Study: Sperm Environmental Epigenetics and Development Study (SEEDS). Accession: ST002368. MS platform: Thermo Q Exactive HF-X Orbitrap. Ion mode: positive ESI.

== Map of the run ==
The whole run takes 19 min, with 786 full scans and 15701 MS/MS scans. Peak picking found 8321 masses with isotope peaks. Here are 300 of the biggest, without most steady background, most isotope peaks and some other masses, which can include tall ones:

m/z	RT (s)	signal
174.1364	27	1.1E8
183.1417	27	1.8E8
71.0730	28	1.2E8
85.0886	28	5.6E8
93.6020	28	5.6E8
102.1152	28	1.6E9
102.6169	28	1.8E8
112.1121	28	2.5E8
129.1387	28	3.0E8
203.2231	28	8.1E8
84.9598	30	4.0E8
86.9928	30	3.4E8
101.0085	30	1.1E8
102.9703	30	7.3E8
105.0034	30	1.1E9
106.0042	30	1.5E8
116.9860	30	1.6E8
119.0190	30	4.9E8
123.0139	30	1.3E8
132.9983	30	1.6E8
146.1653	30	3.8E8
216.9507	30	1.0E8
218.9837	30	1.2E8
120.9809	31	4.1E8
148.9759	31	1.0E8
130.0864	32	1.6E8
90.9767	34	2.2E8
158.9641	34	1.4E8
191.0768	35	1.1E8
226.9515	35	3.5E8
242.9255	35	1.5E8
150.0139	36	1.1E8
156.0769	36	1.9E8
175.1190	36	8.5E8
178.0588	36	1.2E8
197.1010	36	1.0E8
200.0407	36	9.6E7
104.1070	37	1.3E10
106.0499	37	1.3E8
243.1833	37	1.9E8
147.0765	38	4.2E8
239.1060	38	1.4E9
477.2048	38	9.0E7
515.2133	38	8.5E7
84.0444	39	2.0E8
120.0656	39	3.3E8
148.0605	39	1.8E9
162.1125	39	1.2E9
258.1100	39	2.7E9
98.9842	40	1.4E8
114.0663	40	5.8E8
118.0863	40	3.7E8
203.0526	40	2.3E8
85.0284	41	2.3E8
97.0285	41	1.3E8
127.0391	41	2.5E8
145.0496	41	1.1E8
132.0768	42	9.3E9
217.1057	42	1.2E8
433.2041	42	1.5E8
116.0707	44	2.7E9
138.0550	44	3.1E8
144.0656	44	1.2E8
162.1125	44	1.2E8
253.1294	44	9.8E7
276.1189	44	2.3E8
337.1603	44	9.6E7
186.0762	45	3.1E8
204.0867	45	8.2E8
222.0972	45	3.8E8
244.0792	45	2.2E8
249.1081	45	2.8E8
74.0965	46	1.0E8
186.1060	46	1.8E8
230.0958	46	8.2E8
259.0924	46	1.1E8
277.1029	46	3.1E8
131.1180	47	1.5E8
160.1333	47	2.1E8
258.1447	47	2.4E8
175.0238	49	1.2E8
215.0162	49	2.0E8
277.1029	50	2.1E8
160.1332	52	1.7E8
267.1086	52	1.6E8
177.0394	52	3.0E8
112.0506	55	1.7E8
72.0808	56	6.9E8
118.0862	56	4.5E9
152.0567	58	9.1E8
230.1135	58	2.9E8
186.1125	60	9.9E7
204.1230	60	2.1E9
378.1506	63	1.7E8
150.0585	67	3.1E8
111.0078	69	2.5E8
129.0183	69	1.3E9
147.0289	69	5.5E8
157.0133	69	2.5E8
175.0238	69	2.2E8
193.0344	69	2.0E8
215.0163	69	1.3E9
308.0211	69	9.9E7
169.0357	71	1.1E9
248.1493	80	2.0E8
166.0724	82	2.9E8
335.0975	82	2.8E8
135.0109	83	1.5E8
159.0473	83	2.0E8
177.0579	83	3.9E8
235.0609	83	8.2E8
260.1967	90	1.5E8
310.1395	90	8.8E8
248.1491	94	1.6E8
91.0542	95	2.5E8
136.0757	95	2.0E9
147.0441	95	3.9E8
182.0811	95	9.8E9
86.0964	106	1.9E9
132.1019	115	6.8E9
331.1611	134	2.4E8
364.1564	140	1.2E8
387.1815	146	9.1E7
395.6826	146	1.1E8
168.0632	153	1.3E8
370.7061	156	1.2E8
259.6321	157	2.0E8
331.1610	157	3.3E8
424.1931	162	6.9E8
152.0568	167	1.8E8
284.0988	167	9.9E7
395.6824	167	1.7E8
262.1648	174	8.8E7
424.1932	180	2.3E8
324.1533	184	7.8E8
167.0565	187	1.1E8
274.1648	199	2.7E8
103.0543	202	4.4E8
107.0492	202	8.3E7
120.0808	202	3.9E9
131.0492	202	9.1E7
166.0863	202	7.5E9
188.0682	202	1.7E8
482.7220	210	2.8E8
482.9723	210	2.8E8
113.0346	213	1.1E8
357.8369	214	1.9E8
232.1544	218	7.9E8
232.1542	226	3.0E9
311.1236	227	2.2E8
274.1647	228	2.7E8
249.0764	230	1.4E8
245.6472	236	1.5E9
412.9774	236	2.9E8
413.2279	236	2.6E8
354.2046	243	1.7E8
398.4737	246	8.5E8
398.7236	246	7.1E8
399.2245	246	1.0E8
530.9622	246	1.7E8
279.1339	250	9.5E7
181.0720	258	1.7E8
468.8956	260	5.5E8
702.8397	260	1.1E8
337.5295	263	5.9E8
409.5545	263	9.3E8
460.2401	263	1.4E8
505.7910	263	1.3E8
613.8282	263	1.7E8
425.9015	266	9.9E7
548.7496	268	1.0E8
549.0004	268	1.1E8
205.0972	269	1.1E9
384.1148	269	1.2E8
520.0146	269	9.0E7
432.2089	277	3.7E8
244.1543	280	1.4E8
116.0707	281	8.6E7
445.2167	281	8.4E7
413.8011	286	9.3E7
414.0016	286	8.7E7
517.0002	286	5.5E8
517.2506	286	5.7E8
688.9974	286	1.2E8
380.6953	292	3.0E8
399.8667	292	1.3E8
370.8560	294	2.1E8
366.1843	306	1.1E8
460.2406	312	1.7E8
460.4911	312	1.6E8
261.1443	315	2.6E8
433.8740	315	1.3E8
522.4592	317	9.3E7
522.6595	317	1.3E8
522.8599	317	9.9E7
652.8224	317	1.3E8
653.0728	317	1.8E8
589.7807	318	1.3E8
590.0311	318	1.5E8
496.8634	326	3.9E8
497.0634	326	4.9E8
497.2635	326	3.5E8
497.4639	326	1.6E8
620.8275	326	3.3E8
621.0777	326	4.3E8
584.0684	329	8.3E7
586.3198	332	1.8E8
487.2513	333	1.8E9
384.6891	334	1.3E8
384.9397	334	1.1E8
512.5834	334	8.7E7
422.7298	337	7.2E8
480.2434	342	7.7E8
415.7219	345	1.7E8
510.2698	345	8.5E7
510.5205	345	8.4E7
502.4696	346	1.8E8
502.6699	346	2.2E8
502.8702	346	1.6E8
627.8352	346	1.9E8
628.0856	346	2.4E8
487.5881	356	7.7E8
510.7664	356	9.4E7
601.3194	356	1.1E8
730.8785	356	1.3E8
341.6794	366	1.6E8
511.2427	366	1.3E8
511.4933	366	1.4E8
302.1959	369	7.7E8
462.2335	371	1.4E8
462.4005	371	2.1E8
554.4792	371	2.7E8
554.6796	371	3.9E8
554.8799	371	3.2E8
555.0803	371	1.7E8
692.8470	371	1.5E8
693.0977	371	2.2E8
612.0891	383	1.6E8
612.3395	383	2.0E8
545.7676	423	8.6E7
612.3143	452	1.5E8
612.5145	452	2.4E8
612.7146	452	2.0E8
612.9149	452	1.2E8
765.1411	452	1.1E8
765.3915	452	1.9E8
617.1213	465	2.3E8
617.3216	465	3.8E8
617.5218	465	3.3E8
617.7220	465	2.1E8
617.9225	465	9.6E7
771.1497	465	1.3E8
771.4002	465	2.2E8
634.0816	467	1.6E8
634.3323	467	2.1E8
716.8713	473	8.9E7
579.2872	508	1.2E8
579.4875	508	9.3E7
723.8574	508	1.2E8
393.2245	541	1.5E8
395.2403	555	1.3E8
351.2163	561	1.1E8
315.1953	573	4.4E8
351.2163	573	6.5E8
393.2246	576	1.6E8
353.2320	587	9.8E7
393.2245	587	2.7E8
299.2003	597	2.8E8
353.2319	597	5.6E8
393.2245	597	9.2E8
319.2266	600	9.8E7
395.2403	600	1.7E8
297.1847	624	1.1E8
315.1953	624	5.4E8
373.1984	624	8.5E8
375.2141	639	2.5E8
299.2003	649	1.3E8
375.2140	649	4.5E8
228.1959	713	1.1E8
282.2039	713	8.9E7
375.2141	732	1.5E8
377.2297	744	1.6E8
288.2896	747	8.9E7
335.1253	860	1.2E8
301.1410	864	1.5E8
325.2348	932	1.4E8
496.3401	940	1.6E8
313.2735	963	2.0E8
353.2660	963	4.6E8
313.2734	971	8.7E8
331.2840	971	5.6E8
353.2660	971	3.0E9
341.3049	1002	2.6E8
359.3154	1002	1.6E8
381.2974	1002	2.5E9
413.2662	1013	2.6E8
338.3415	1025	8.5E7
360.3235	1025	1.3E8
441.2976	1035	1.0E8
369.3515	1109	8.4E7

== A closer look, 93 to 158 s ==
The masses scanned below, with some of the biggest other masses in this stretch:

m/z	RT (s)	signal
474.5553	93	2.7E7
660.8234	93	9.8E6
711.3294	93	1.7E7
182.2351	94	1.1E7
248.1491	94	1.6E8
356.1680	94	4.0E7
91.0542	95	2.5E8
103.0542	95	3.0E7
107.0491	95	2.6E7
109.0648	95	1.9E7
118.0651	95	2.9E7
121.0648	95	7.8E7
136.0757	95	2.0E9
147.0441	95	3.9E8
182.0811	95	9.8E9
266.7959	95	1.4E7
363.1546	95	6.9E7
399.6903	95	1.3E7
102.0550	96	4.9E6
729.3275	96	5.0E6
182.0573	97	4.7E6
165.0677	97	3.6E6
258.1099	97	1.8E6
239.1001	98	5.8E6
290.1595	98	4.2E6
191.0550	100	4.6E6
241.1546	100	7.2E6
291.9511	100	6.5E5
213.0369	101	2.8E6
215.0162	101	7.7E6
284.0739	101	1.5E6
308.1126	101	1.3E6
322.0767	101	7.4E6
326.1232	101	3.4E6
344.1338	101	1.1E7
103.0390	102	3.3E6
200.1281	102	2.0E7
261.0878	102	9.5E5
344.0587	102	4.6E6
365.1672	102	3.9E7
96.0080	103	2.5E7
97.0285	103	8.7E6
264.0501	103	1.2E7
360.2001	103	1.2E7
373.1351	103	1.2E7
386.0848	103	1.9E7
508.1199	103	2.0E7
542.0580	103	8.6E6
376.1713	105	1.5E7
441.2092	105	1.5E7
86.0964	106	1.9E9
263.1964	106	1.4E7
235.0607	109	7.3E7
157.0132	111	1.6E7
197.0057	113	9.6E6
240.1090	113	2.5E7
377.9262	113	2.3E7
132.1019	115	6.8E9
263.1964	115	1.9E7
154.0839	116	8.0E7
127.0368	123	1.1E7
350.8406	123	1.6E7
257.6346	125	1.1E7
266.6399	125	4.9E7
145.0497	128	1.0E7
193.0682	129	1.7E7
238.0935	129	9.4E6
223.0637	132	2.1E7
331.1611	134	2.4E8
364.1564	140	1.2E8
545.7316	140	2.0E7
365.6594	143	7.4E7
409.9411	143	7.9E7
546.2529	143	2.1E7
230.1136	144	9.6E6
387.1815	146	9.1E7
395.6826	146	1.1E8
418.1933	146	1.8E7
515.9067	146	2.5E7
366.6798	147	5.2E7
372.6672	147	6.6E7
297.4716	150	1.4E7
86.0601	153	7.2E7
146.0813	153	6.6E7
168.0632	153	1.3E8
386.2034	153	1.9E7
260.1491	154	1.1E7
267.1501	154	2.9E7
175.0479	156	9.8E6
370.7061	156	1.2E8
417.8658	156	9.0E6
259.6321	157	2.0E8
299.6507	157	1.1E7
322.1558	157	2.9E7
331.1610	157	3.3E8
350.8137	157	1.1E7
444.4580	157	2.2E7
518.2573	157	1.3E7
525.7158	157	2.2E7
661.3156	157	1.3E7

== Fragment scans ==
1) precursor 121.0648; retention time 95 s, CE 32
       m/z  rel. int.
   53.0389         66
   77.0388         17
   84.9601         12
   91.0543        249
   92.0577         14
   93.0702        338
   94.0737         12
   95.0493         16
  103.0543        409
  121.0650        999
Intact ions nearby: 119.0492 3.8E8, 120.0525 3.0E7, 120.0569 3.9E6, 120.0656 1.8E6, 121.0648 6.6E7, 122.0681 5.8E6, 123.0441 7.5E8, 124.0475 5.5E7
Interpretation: The ion is C8H9O+. Possibly formed in the source.
Fragment ions: 53.0389 C4H5+ (C4H4O lost) | 77.0388 C6H5+ (C2H4O lost) | 91.0543 C7H7+ (CH2O lost) | 93.0702 C7H9+ (CO lost) | 103.0543 C8H7+ (H2O lost) | 121.0650 precursor

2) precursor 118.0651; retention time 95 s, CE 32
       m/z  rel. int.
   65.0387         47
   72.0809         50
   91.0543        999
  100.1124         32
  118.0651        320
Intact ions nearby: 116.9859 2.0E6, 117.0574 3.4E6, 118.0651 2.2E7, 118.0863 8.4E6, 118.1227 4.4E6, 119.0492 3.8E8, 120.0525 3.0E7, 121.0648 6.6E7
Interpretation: The ion is C8H8N+. Likely class: Indoles and derivatives.
Fragment ions: 65.0387 C5H5+ (C3H3N lost) | 91.0543 C7H7+ (HCN lost) | 118.0651 precursor

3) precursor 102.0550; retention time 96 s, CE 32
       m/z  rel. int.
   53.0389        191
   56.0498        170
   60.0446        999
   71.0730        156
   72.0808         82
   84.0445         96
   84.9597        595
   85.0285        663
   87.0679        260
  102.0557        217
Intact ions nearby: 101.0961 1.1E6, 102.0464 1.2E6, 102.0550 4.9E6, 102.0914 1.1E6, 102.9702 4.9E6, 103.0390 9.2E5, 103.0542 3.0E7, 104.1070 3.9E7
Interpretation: The ion is C4H8NO2+. Possibly formed in the source.
Fragment ions: 56.0498 C3H6N+ (CH2O2 lost) | 60.0446 C2H6NO+ (C2H2O lost) | 84.0445 C4H6NO+ (H2O lost) | 85.0285 C4H5O2+ (NH3 lost) | 102.0557 precursor

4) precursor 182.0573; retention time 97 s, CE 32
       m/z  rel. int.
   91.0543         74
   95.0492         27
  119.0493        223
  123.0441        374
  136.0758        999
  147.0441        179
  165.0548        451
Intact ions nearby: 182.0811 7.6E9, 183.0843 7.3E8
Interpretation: Fragments with one fitting formula: 123.0441 C7H7O2+, 91.0543 C7H7+. The spectrum may be mixed.

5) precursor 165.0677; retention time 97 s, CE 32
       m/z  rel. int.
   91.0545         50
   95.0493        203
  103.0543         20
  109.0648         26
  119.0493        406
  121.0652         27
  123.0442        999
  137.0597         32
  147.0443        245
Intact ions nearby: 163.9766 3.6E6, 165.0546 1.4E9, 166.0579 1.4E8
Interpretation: Fragments with one fitting formula: 123.0442 C7H7O2+, 95.0493 C6H7O+, 91.0545 C7H7+. The spectrum may be mixed.

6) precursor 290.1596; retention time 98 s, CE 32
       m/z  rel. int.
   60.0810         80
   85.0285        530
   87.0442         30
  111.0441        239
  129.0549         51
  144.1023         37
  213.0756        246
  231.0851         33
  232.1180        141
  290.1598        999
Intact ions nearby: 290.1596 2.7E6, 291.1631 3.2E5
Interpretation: C13H24NO6+; most likely C13H23NO6 as [M+H]+. No structure assigned. Likely class: Fatty Acyls.
Fragment ions: 60.0810 C3H10N+ | 85.0285 C4H5O2+ | 87.0442 C4H7O2+ | 111.0441 C6H7O2+ | 129.0549 C6H9O3+ | 144.1023 C7H14NO2+ | 213.0756 C10H13O5+ | 232.1180 C10H18NO5+ (C3H6O lost) | 290.1598 precursor

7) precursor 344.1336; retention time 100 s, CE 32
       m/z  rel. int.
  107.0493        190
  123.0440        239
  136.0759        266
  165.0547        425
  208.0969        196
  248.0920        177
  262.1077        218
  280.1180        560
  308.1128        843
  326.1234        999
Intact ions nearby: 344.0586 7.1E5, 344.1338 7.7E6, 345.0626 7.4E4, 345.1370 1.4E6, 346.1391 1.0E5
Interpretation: C15H22NO8+; most likely C15H21NO8 as [M+H]+. No structure assigned. Likely class: Carboxylic acids and derivatives.
Fragment ions: 107.0493 C7H7O+ | 123.0440 C7H7O2+ | 136.0759 C8H10NO+ | 165.0547 C9H9O3+ | 208.0969 C11H14NO3+ | 248.0920 C13H14NO4+ | 262.1077 C14H16NO4+ | 280.1180 C14H18NO5+ (CH2O2 + H2O lost) | 308.1128 C15H18NO6+ (2 H2O lost) | 326.1234 C15H20NO7+ (H2O lost)
Ranked candidates for C15H21NO8 [M+H]+: N-(1-deoxy-fructopyranos-1-yl)-tyrosine betaine, O=C(O)C(Cc1ccc(O)cc1)NCC1(O)OCC(O)C(O)C1O, p=0.18 | N-Fructosyl tyrosine, O=C(O)C(Cc1ccc(O)cc1)NCC1(O)OC(CO)C(O)C1O, p=0.17 | O=C(O)C(Cc1ccc(O)cc1)NCC(=O)C(O)C(O)C(O)CO, p=0.03 | none of these, p=0.62

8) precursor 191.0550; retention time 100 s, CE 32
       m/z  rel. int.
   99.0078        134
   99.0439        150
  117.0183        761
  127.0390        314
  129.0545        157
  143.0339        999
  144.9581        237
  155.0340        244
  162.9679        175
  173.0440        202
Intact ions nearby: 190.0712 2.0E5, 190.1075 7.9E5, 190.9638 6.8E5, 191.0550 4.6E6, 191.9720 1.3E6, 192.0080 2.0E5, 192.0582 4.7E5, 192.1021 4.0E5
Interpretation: The ion is C7H11O6+.
Fragment ions: 99.0078 C4H3O3+ (C3H8O3 lost) | 99.0439 C5H7O2+ (C2H4O4 lost) | 117.0183 C4H5O4+ (C3H6O2 lost) | 127.0390 C6H7O3+ (CH2O2 + H2O lost) | 129.0545 C6H9O3+ (CH2O3 lost) | 143.0339 C6H7O4+ (CH4O2 lost) | 155.0340 C7H7O4+ (2 H2O lost) | 173.0440 C7H9O5+ (H2O lost)

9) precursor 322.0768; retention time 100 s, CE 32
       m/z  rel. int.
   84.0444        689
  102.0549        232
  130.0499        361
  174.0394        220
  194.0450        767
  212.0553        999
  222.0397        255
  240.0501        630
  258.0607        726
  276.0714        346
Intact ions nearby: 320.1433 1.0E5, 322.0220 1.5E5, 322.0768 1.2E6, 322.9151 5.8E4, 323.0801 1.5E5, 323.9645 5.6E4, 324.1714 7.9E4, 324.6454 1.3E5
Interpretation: C11H16NO10+; most likely C11H15NO10 as [M+H]+. No structure assigned. Likely class: Carboxylic acids and derivatives.
Fragment ions: 84.0444 C4H6NO+ | 102.0549 C4H8NO2+ | 130.0499 C5H8NO3+ | 174.0394 C6H8NO5+ | 194.0450 C9H8NO4+ | 212.0553 C9H10NO5+ | 222.0397 C10H8NO5+ | 240.0501 C10H10NO6+ | 258.0607 C10H12NO7+ (CH2O2 + H2O lost) | 276.0714 C10H14NO8+ (CH2O2 lost)
Ranked candidates for C11H15NO10 [M+H]+: O=C(O)CCC(NC(=O)CC(O)(CC(=O)O)C(=O)O)C(=O)O, p=0.37 | O=C(O)CCC(NC(=O)C(O)(CC(=O)O)CC(=O)O)C(=O)O, p=0.11 | NC(CCC(=O)O)C(=O)OC(CC(=O)O)(CC(=O)O)C(=O)O, p=0.06 | none of these, p=0.46

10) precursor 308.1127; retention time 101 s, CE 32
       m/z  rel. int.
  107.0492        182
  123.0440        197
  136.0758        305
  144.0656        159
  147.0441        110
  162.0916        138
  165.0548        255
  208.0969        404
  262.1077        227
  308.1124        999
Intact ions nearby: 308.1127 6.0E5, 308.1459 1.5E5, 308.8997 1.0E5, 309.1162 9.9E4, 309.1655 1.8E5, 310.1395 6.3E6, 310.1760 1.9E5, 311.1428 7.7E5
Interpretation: Comes out with scan 7, and together they fit one molecule, C15H21NO8, as [M+H]+ there and [M+H-2H2O]+ here. That would make the ion C15H18NO6+.
Fragment ions: 107.0492 C7H7O+ | 123.0440 C7H7O2+ | 136.0758 C8H10NO+ | 144.0656 C6H10NO3+ | 147.0441 C9H7O2+ | 162.0916 C10H12NO+ | 165.0548 C9H9O3+ | 208.0969 C11H14NO3+ | 262.1077 C14H16NO4+ (CH2O2 lost) | 308.1124 precursor

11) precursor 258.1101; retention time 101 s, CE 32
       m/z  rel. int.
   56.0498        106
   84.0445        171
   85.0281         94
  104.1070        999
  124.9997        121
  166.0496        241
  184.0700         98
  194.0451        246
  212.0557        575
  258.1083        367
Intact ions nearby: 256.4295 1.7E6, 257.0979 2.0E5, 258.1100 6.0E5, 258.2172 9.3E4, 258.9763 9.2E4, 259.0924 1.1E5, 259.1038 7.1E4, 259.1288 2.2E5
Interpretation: The ion is C8H21NO6P+. Likely class: Glycerophospholipids.
Fragment ions: 56.0498 C3H6N+ | 84.0445 C4H6NO+ | 85.0281 C4H5O2+ | 104.1070 C5H14NO+ | 124.9997 C2H6O4P+ | 258.1083 precursor

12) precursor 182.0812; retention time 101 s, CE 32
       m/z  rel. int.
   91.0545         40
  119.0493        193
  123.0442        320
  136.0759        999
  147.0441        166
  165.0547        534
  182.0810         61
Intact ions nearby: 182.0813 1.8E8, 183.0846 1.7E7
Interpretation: C9H11NO3, seen as [M+H]+. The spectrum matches Tyrosine, C(c1ccc(O)cc1)C(N)C(=O)O (MSI level 2).
Fragment ions: 91.0545 C7H7+ (C2H5NO3 lost) | 119.0493 C8H7O+ (CH5NO2 lost) | 123.0442 C7H7O2+ (C2H5NO lost) | 136.0759 C8H10NO+ (CH2O2 lost) | 147.0441 C9H7O2+ (H2O + NH3 lost) | 165.0547 C9H9O3+ (NH3 lost) | 182.0810 precursor

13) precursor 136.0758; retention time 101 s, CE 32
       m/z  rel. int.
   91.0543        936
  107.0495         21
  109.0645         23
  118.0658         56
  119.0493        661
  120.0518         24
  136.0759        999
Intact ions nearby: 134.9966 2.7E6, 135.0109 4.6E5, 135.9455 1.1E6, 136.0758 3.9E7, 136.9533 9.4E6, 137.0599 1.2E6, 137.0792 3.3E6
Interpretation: Appears at about the same time as scan 12, whose fragments include this mass, so it may be a piece broken off in the ion source. From this scan alone: The ion is C8H10NO+. Possibly formed in the source.
Fragment ions: 91.0543 C7H7+ (CH3NO lost) | 118.0658 C8H8N+ (H2O lost) | 119.0493 C8H7O+ (NH3 lost) | 136.0759 precursor

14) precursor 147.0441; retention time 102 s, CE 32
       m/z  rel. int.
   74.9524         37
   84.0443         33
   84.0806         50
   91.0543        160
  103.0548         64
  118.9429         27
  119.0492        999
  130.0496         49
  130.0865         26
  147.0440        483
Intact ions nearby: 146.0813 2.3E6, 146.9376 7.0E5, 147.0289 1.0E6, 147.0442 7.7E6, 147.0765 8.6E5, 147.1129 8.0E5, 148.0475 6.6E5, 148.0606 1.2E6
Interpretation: Elutes with scan 12, whose fragments include this mass, so it may be a piece formed before the scan. From this scan alone: The ion is C9H7O2+. Possibly formed in the source.
Fragment ions: 91.0543 C7H7+ (C2O2 lost) | 103.0548 C8H7+ (CO2 lost) | 119.0492 C8H7O+ (CO lost) | 147.0440 precursor

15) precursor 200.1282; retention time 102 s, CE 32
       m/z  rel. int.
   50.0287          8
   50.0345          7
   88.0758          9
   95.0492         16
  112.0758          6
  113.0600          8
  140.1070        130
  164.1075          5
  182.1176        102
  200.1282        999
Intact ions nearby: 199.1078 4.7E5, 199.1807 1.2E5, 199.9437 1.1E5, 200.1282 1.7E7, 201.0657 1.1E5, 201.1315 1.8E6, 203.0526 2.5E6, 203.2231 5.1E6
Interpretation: C10H18NO3+; most likely C10H17NO3 as [M+H]+. No structure assigned.
Fragment ions: 88.0758 C4H10NO+ | 95.0492 C6H7O+ | 112.0758 C6H10NO+ (C4H8O2 lost) | 113.0600 C6H9O2+ (C4H9NO lost) | 140.1070 C8H14NO+ (C2H4O2 lost) | 164.1075 C10H14NO+ (2 H2O lost) | 182.1176 C10H16NO2+ (H2O lost) | 200.1282 precursor
Ranked candidates for C10H17NO3 [M+H]+: O=C(O)CC1(O)CCN2CCCC2C1, p=0.15 | none of these, p=0.85

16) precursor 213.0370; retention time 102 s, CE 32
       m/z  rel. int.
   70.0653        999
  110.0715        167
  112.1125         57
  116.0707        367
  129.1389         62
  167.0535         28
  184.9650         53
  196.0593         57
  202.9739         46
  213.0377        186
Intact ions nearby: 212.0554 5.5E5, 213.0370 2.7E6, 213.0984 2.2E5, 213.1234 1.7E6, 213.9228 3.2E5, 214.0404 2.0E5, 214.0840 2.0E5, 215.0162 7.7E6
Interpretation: No annotation.

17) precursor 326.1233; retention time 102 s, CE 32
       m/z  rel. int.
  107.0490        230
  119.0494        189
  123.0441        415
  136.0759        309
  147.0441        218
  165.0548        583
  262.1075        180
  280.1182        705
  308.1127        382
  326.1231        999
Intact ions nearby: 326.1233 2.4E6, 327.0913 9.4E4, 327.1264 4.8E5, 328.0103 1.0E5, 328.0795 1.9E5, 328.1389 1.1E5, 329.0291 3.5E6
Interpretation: Comes out with scan 7, and the two masses fit one molecule, C15H21NO8, as [M+H]+ there and [M+H-H2O]+ here. The ion is then C15H20NO7+.
Fragment ions: 107.0490 C7H7O+ | 119.0494 C8H7O+ | 123.0441 C7H7O2+ | 136.0759 C8H10NO+ | 147.0441 C9H7O2+ | 165.0548 C9H9O3+ | 262.1075 C14H16NO4+ (CH2O2 + H2O lost) | 280.1182 C14H18NO5+ (CH2O2 lost) | 308.1127 C15H18NO6+ (H2O lost) | 326.1231 precursor

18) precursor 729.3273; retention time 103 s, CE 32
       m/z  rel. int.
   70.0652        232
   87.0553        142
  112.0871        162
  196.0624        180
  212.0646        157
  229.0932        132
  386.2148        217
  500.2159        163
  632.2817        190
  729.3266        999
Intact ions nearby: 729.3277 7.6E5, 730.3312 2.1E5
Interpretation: Fragments with one fitting formula: 112.0871 C5H10N3+, 87.0553 C3H7N2O+, 70.0652 C4H8N+. Often a marker: 70.0652 (proline immonium); isomers are possible.

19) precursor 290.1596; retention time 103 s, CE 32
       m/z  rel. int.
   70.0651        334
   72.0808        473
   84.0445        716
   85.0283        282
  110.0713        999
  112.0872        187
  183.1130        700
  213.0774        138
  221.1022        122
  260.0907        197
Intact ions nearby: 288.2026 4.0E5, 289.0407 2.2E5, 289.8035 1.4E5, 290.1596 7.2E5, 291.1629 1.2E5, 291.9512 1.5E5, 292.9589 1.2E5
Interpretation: Fragments with one fitting formula: 112.0872 C5H10N3+, 110.0713 C5H8N3+, 85.0283 C4H5O2+, 84.0445 C4H6NO+, 72.0808 C4H10N+, 70.0651 C4H8N+. Often a marker: 110.0713 (histidine immonium), 84.0445 (glutamate or glutamine fragment), 70.0651 (proline immonium); isomers are possible.

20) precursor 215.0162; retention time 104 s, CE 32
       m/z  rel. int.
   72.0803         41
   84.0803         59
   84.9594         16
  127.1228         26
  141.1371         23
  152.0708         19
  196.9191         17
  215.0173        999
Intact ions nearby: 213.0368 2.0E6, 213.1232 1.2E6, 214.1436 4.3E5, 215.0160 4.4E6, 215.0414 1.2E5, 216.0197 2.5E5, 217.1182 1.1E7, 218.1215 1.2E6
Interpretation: Reads as inorganic or metal-containing ion. This scan alone may not settle the call.

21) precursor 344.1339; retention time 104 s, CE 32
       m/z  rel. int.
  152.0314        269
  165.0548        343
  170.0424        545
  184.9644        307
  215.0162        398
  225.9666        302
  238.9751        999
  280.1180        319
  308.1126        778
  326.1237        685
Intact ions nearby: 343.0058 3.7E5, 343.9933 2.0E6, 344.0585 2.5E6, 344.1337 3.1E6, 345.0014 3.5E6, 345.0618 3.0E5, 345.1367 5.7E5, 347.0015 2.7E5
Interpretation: Tentative composition C15H22NO8+. The spectrum may be mixed.
Fragment ions: 165.0548 C9H9O3+ | 280.1180 C14H18NO5+ (CH2O2 + H2O lost) | 308.1126 C15H18NO6+ (2 H2O lost) | 326.1237 C15H20NO7+ (H2O lost)

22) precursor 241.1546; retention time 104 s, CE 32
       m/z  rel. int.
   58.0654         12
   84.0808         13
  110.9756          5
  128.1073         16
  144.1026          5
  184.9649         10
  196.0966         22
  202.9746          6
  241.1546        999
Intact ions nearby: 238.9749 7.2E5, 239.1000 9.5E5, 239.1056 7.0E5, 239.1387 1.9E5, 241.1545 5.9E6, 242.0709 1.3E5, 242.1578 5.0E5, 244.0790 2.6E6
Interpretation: The ion is C12H21N2O3+. Likely class: Carboxylic acids and derivatives.
Fragment ions: 58.0654 C3H8N+ | 84.0808 C5H10N+ | 128.1073 C7H14NO+ | 144.1026 C7H14NO2+ (C5H7NO lost) | 196.0966 C10H14NO3+ (C2H7N lost) | 241.1546 precursor

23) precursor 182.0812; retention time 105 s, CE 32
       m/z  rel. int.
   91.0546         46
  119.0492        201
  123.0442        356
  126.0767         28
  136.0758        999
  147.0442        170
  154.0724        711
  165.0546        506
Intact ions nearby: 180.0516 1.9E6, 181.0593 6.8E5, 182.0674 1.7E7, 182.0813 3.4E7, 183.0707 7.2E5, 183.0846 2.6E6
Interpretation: Tyrosine, C9H11NO3, [M+H]+, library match (level 2). SMILES c1cc(O)ccc1CC(N)C(=O)O. (Carboxylic acids and derivatives).
Fragment ions: 91.0546 C7H7+ (C2H5NO3 lost) | 119.0492 C8H7O+ (CH5NO2 lost) | 123.0442 C7H7O2+ (C2H5NO lost) | 136.0758 C8H10NO+ (CH2O2 lost) | 147.0442 C9H7O2+ (H2O + NH3 lost) | 165.0546 C9H9O3+ (NH3 lost)

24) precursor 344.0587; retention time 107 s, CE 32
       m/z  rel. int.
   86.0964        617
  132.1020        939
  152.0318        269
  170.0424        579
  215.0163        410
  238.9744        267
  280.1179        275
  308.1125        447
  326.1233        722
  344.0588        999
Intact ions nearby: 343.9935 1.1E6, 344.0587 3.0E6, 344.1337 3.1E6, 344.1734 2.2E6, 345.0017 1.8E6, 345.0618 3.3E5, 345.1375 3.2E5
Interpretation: Elutes with scan 9, and the two masses fit one molecule, C11H15NO10, as [M+H]+ there and [M+Na]+ here. So this ion is probably C11H15NNaO10+.

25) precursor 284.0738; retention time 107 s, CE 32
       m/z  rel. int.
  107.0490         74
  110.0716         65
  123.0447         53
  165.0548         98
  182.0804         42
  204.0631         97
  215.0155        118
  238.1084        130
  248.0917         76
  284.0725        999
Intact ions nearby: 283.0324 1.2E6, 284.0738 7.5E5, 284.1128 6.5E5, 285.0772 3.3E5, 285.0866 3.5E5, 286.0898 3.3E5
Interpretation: Fragments with one fitting formula: 123.0447 C7H7O2+, 110.0716 C5H8N3+, 107.0490 C7H7O+. Often a marker: 110.0716 (histidine immonium); isomers are possible.

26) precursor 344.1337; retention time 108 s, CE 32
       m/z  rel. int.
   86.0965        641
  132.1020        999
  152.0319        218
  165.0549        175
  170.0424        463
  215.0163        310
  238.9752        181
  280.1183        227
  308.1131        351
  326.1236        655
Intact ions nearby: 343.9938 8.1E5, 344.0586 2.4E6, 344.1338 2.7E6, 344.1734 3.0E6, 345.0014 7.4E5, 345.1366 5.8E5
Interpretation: [M+H]+ of C15H21NO8; probably N-Fructosyl tyrosine, O=C(O)C(Cc1ccc(O)cc1)NCC1(O)OC(CO)C(O)C1O or a near isomer. Likely class: Carboxylic acids and derivatives. The spectrum may be mixed.
Fragment ions: 86.0965 C5H12N+ | 132.1020 C6H14NO2+ | 165.0549 C9H9O3+ | 280.1183 C14H18NO5+ (CH2O2 + H2O lost) | 308.1131 C15H18NO6+ (2 H2O lost) | 326.1236 C15H20NO7+ (H2O lost)
Ranked candidates for C15H21NO8 [M+H]+: N-Fructosyl tyrosine, O=C(O)C(Cc1ccc(O)cc1)NCC1(O)OC(CO)C(O)C1O, p=0.07 | N-(1-deoxy-fructopyranos-1-yl)-tyrosine betaine, O=C(O)C(Cc1ccc(O)cc1)NCC1(O)OCC(O)C(O)C1O, p=0.03 | none of these, p=0.90

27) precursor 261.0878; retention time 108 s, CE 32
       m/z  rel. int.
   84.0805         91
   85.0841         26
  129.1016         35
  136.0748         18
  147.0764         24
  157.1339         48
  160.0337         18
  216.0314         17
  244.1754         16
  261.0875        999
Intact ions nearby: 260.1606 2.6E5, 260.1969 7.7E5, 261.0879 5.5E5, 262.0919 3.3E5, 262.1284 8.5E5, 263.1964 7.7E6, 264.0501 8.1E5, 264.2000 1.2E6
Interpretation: No annotation.

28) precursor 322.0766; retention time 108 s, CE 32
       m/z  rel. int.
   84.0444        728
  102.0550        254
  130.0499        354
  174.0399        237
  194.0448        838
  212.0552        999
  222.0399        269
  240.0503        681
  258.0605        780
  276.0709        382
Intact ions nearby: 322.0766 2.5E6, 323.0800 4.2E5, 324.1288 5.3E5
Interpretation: C11H16NO10+; most likely C11H15NO10 as [M+H]+. No structure assigned. Likely class: Carboxylic acids and derivatives.
Fragment ions: 84.0444 C4H6NO+ | 102.0550 C4H8NO2+ | 130.0499 C5H8NO3+ | 174.0399 C6H8NO5+ | 194.0448 C9H8NO4+ | 212.0552 C9H10NO5+ | 222.0399 C10H8NO5+ | 240.0503 C10H10NO6+ | 258.0605 C10H12NO7+ (CH2O2 + H2O lost) | 276.0709 C10H14NO8+ (CH2O2 lost)
Ranked candidates for C11H15NO10 [M+H]+: O=C(O)CCC(NC(=O)CC(O)(CC(=O)O)C(=O)O)C(=O)O, p=0.37 | O=C(O)CCC(NC(=O)C(O)(CC(=O)O)CC(=O)O)C(=O)O, p=0.11 | NC(CCC(=O)O)C(=O)OC(CC(=O)O)(CC(=O)O)C(=O)O, p=0.06 | none of these, p=0.46

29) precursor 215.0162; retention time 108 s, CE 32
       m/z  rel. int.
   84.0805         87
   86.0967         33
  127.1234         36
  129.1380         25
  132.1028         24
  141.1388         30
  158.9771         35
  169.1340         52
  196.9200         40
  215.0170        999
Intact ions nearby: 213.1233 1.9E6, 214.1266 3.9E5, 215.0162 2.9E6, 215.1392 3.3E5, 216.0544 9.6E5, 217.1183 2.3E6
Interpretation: Reads as inorganic or metal-containing ion. This scan alone may not settle the call.

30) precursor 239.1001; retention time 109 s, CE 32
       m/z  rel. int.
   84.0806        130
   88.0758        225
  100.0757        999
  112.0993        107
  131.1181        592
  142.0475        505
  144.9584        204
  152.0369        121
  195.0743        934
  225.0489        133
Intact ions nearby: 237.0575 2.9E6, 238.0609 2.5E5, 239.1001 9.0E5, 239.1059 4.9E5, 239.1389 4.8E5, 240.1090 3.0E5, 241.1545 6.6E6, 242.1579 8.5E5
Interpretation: Ranked ion formulas (unconfirmed): C9H16N2NaO4+, score 0.51. Top candidate: [M+Na]+ of C9H16N2O4. If C9H16N2NaO4+: peaks explained: 195.0743 C7H12N2NaO3+, 142.0475 C4H9NNaO3+, 131.1181 C6H15N2O+, 100.0757 C5H10NO+, 88.0758 C4H10NO+, 84.0806 C5H10N+. The spectrum may be mixed.

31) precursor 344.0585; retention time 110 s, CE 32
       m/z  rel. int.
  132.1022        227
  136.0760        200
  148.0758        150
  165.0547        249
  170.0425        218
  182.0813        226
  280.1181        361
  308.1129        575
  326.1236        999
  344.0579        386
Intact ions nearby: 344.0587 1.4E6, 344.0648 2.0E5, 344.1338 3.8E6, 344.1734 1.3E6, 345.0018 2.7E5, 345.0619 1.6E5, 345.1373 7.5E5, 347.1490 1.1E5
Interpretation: Elutes with scan 9, and the two masses fit one molecule, C11H15NO10, as [M+H]+ there and [M+Na]+ here. That would make the ion C11H15NNaO10+.

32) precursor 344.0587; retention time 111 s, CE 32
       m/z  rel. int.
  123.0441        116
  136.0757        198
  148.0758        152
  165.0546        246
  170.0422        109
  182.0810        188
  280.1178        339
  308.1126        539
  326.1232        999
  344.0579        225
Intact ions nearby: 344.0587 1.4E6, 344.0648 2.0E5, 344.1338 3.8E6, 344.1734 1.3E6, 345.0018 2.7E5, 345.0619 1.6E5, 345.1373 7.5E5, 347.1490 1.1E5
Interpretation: Elutes with scan 9, and the two masses fit one molecule, C11H15NO10, as [M+H]+ there and [M+Na]+ here. That would make the ion C11H15NNaO10+.

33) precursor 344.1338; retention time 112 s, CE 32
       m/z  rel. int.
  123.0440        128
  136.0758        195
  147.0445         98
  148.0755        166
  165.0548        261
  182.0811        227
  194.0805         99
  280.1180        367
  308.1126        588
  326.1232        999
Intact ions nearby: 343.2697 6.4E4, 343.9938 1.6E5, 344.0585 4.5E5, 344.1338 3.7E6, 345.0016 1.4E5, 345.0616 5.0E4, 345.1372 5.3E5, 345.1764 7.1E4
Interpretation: C15H22NO8+; most likely C15H21NO8 as [M+H]+. No structure assigned. Likely class: Carboxylic acids and derivatives.
Fragment ions: 123.0440 C7H7O2+ | 136.0758 C8H10NO+ | 147.0445 C9H7O2+ | 148.0755 C9H10NO+ | 165.0548 C9H9O3+ | 182.0811 C9H12NO3+ | 194.0805 C10H12NO3+ | 280.1180 C14H18NO5+ (CH2O2 + H2O lost) | 308.1126 C15H18NO6+ (2 H2O lost) | 326.1232 C15H20NO7+ (H2O lost)
Ranked candidates for C15H21NO8 [M+H]+: N-(1-deoxy-fructopyranos-1-yl)-tyrosine betaine, O=C(O)C(Cc1ccc(O)cc1)NCC1(O)OCC(O)C(O)C1O, p=0.18 | N-Fructosyl tyrosine, O=C(O)C(Cc1ccc(O)cc1)NCC1(O)OC(CO)C(O)C1O, p=0.17 | O=C(O)C(Cc1ccc(O)cc1)NCC(=O)C(O)C(O)C(O)CO, p=0.03 | none of these, p=0.62

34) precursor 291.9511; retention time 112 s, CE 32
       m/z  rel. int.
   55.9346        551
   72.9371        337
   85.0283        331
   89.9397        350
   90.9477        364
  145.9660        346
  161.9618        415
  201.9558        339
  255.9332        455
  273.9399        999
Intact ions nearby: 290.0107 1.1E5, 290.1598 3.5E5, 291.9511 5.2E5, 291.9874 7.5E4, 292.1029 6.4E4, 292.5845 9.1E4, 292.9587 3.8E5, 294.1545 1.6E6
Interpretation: Reads as inorganic or metal-containing ion.

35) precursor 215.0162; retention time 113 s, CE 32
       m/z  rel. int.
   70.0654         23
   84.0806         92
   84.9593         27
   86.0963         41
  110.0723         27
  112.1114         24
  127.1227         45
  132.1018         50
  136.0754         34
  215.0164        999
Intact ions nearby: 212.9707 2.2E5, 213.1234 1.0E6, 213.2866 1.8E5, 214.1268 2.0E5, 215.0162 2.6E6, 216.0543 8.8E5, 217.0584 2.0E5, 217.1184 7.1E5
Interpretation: Reads as inorganic or metal-containing ion. This scan alone may not settle the call.

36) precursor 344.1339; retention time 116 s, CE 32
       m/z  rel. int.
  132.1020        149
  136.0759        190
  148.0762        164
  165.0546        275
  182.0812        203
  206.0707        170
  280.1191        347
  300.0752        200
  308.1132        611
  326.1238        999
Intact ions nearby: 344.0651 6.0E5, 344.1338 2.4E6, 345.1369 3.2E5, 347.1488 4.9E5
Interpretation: C15H22NO8+; most likely C15H21NO8 as [M+H]+. No structure assigned.
Fragment ions: 132.1020 C6H14NO2+ | 136.0759 C8H10NO+ | 148.0762 C9H10NO+ | 165.0546 C9H9O3+ | 182.0812 C9H12NO3+ | 280.1191 C14H18NO5+ (CH2O2 + H2O lost) | 308.1132 C15H18NO6+ (2 H2O lost) | 326.1238 C15H20NO7+ (H2O lost)
Ranked candidates for C15H21NO8 [M+H]+: N-(1-deoxy-fructopyranos-1-yl)-tyrosine betaine, O=C(O)C(Cc1ccc(O)cc1)NCC1(O)OCC(O)C(O)C1O, p=0.15 | N-Fructosyl tyrosine, O=C(O)C(Cc1ccc(O)cc1)NCC1(O)OC(CO)C(O)C1O, p=0.11 | O=C(O)C(Cc1ccc(O)cc1)NCC(=O)C(O)C(O)C(O)CO, p=0.03 | none of these, p=0.71

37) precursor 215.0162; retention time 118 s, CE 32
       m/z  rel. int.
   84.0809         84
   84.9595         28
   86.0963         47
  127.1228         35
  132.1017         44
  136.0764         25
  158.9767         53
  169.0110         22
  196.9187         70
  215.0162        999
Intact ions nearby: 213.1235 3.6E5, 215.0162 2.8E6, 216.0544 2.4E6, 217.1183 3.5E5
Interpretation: Reads as inorganic or metal-containing ion. This scan alone may not settle the call.

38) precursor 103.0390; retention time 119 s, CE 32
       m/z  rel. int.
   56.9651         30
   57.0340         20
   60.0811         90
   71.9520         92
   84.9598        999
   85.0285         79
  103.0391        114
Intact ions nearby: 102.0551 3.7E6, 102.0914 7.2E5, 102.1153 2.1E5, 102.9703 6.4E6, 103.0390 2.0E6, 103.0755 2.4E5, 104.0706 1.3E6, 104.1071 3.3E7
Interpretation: C4H7O3+; most likely C4H6O3 as [M+H]+. No structure assigned. Much of the strong signal is not assigned to this ion. The spectrum may be mixed.

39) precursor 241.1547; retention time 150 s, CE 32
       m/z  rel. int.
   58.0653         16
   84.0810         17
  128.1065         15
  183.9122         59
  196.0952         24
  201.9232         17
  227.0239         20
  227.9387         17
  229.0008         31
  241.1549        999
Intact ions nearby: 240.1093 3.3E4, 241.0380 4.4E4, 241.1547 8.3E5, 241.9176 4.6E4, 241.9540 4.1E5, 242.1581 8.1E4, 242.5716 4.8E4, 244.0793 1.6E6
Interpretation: Tentative composition C12H21N2O3+. This scan alone may not settle the call.

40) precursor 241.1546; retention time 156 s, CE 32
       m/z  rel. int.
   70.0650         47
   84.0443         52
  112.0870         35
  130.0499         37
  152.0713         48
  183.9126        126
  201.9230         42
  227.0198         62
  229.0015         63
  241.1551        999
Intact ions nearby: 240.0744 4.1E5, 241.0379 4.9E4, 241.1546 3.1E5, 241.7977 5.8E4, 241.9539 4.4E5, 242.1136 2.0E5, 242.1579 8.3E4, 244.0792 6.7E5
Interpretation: Tentative composition C12H21N2O3+. This scan alone may not settle the call.

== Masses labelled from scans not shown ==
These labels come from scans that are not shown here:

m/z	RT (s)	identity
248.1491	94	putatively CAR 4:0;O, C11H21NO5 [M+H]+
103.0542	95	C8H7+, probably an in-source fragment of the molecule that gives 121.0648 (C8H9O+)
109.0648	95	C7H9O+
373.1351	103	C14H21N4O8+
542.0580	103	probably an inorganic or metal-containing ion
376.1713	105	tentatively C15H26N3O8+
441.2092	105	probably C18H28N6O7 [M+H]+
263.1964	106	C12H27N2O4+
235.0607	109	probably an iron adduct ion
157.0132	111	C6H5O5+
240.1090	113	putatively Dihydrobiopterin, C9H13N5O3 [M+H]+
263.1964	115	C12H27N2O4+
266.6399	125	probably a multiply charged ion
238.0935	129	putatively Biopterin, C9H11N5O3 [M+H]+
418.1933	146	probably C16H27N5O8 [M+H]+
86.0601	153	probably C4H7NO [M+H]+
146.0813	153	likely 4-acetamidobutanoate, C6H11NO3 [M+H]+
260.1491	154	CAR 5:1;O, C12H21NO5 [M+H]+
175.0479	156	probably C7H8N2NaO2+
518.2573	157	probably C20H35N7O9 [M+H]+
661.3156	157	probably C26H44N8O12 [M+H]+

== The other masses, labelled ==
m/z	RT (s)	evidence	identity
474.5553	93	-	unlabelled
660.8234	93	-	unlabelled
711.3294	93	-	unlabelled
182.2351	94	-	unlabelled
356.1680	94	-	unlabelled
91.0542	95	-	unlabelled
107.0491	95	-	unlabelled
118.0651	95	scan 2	C8H8N+
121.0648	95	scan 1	C8H9O+
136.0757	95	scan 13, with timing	C8H10NO+, probably an in-source fragment of the molecule that gives 182.0811 (putatively Tyrosine)
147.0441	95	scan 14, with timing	C9H7O2+, probably an in-source fragment of the molecule that gives 182.0811 (putatively Tyrosine)
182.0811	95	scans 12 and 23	putatively Tyrosine, C9H11NO3 [M+H]+
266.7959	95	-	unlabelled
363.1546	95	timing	probably [2M+H]+ of the molecule that gives 182.0811 (putatively Tyrosine)
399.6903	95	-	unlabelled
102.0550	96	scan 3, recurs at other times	C4H8NO2+ (perhaps background, or a peak's tail)
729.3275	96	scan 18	unlabelled
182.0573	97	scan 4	unlabelled
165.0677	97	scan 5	unlabelled
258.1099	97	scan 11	C8H21NO6P+
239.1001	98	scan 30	unlabelled
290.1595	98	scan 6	probably C13H23NO6 [M+H]+
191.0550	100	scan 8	C7H11O6+
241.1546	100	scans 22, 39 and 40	C12H21N2O3+
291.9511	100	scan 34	probably an inorganic or metal-containing ion
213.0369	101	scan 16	unlabelled
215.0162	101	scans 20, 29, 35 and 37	probably an inorganic or metal-containing ion
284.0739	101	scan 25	unlabelled
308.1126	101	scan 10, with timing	probably [M+H-2H2O]+ of the molecule that gives 344.1338 (likely N-Fructosyl tyrosine or an isomer)
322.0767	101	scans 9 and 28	probably C11H15NO10 [M+H]+
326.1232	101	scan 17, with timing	probably [M+H-H2O]+ of the molecule that gives 344.1338 (likely N-Fructosyl tyrosine or an isomer)
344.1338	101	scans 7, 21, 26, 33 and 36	likely N-Fructosyl tyrosine or an isomer, C15H21NO8 [M+H]+ (the spectrum may be mixed)
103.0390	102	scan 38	probably C4H6O3 [M+H]+ (the spectrum may be mixed)
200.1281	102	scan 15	probably C10H17NO3 [M+H]+
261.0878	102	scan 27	unlabelled
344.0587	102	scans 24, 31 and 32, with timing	probably [M+Na]+ of the molecule that gives 322.0767 (C11H15NO10)
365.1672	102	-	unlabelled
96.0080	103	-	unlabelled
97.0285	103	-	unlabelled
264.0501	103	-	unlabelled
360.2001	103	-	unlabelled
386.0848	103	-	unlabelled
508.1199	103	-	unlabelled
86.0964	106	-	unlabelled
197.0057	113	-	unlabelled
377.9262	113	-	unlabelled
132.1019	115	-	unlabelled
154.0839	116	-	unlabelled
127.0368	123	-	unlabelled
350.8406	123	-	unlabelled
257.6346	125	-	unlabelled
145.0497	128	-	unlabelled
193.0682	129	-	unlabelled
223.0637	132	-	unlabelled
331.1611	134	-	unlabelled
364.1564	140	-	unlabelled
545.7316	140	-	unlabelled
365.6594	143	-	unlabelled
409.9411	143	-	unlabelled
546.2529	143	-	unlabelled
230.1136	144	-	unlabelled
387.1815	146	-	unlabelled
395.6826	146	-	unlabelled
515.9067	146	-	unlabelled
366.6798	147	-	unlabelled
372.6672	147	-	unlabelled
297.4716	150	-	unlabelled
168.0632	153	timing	probably [M+Na]+ of the molecule that gives 146.0813 (likely 4-acetamidobutanoate)
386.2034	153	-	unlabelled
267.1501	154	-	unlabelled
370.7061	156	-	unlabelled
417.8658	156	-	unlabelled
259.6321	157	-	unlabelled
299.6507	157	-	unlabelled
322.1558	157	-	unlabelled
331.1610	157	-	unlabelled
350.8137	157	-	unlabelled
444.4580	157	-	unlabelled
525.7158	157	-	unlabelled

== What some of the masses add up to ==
- At 95 s, 4 masses probably come from one molecule, putatively Tyrosine (C9H11NO3): 182.0811 [M+H]+, 363.1546 [2M+H]+, 136.0757 fragment and 147.0441 fragment.
- At 101 s, 3 masses probably come from one molecule, likely N-Fructosyl tyrosine or an isomer (C15H21NO8): 344.1338 [M+H]+, 326.1232 [M+H-H2O]+ and 308.1126 [M+H-2H2O]+.
- At 101 s, 2 masses probably come from one molecule, C11H15NO10: 322.0767 [M+H]+ and 344.0587 [M+Na]+.
- At 153 s, 2 masses probably come from one molecule, likely 4-acetamidobutanoate (C6H11NO3): 146.0813 [M+H]+ and 168.0632 [M+Na]+.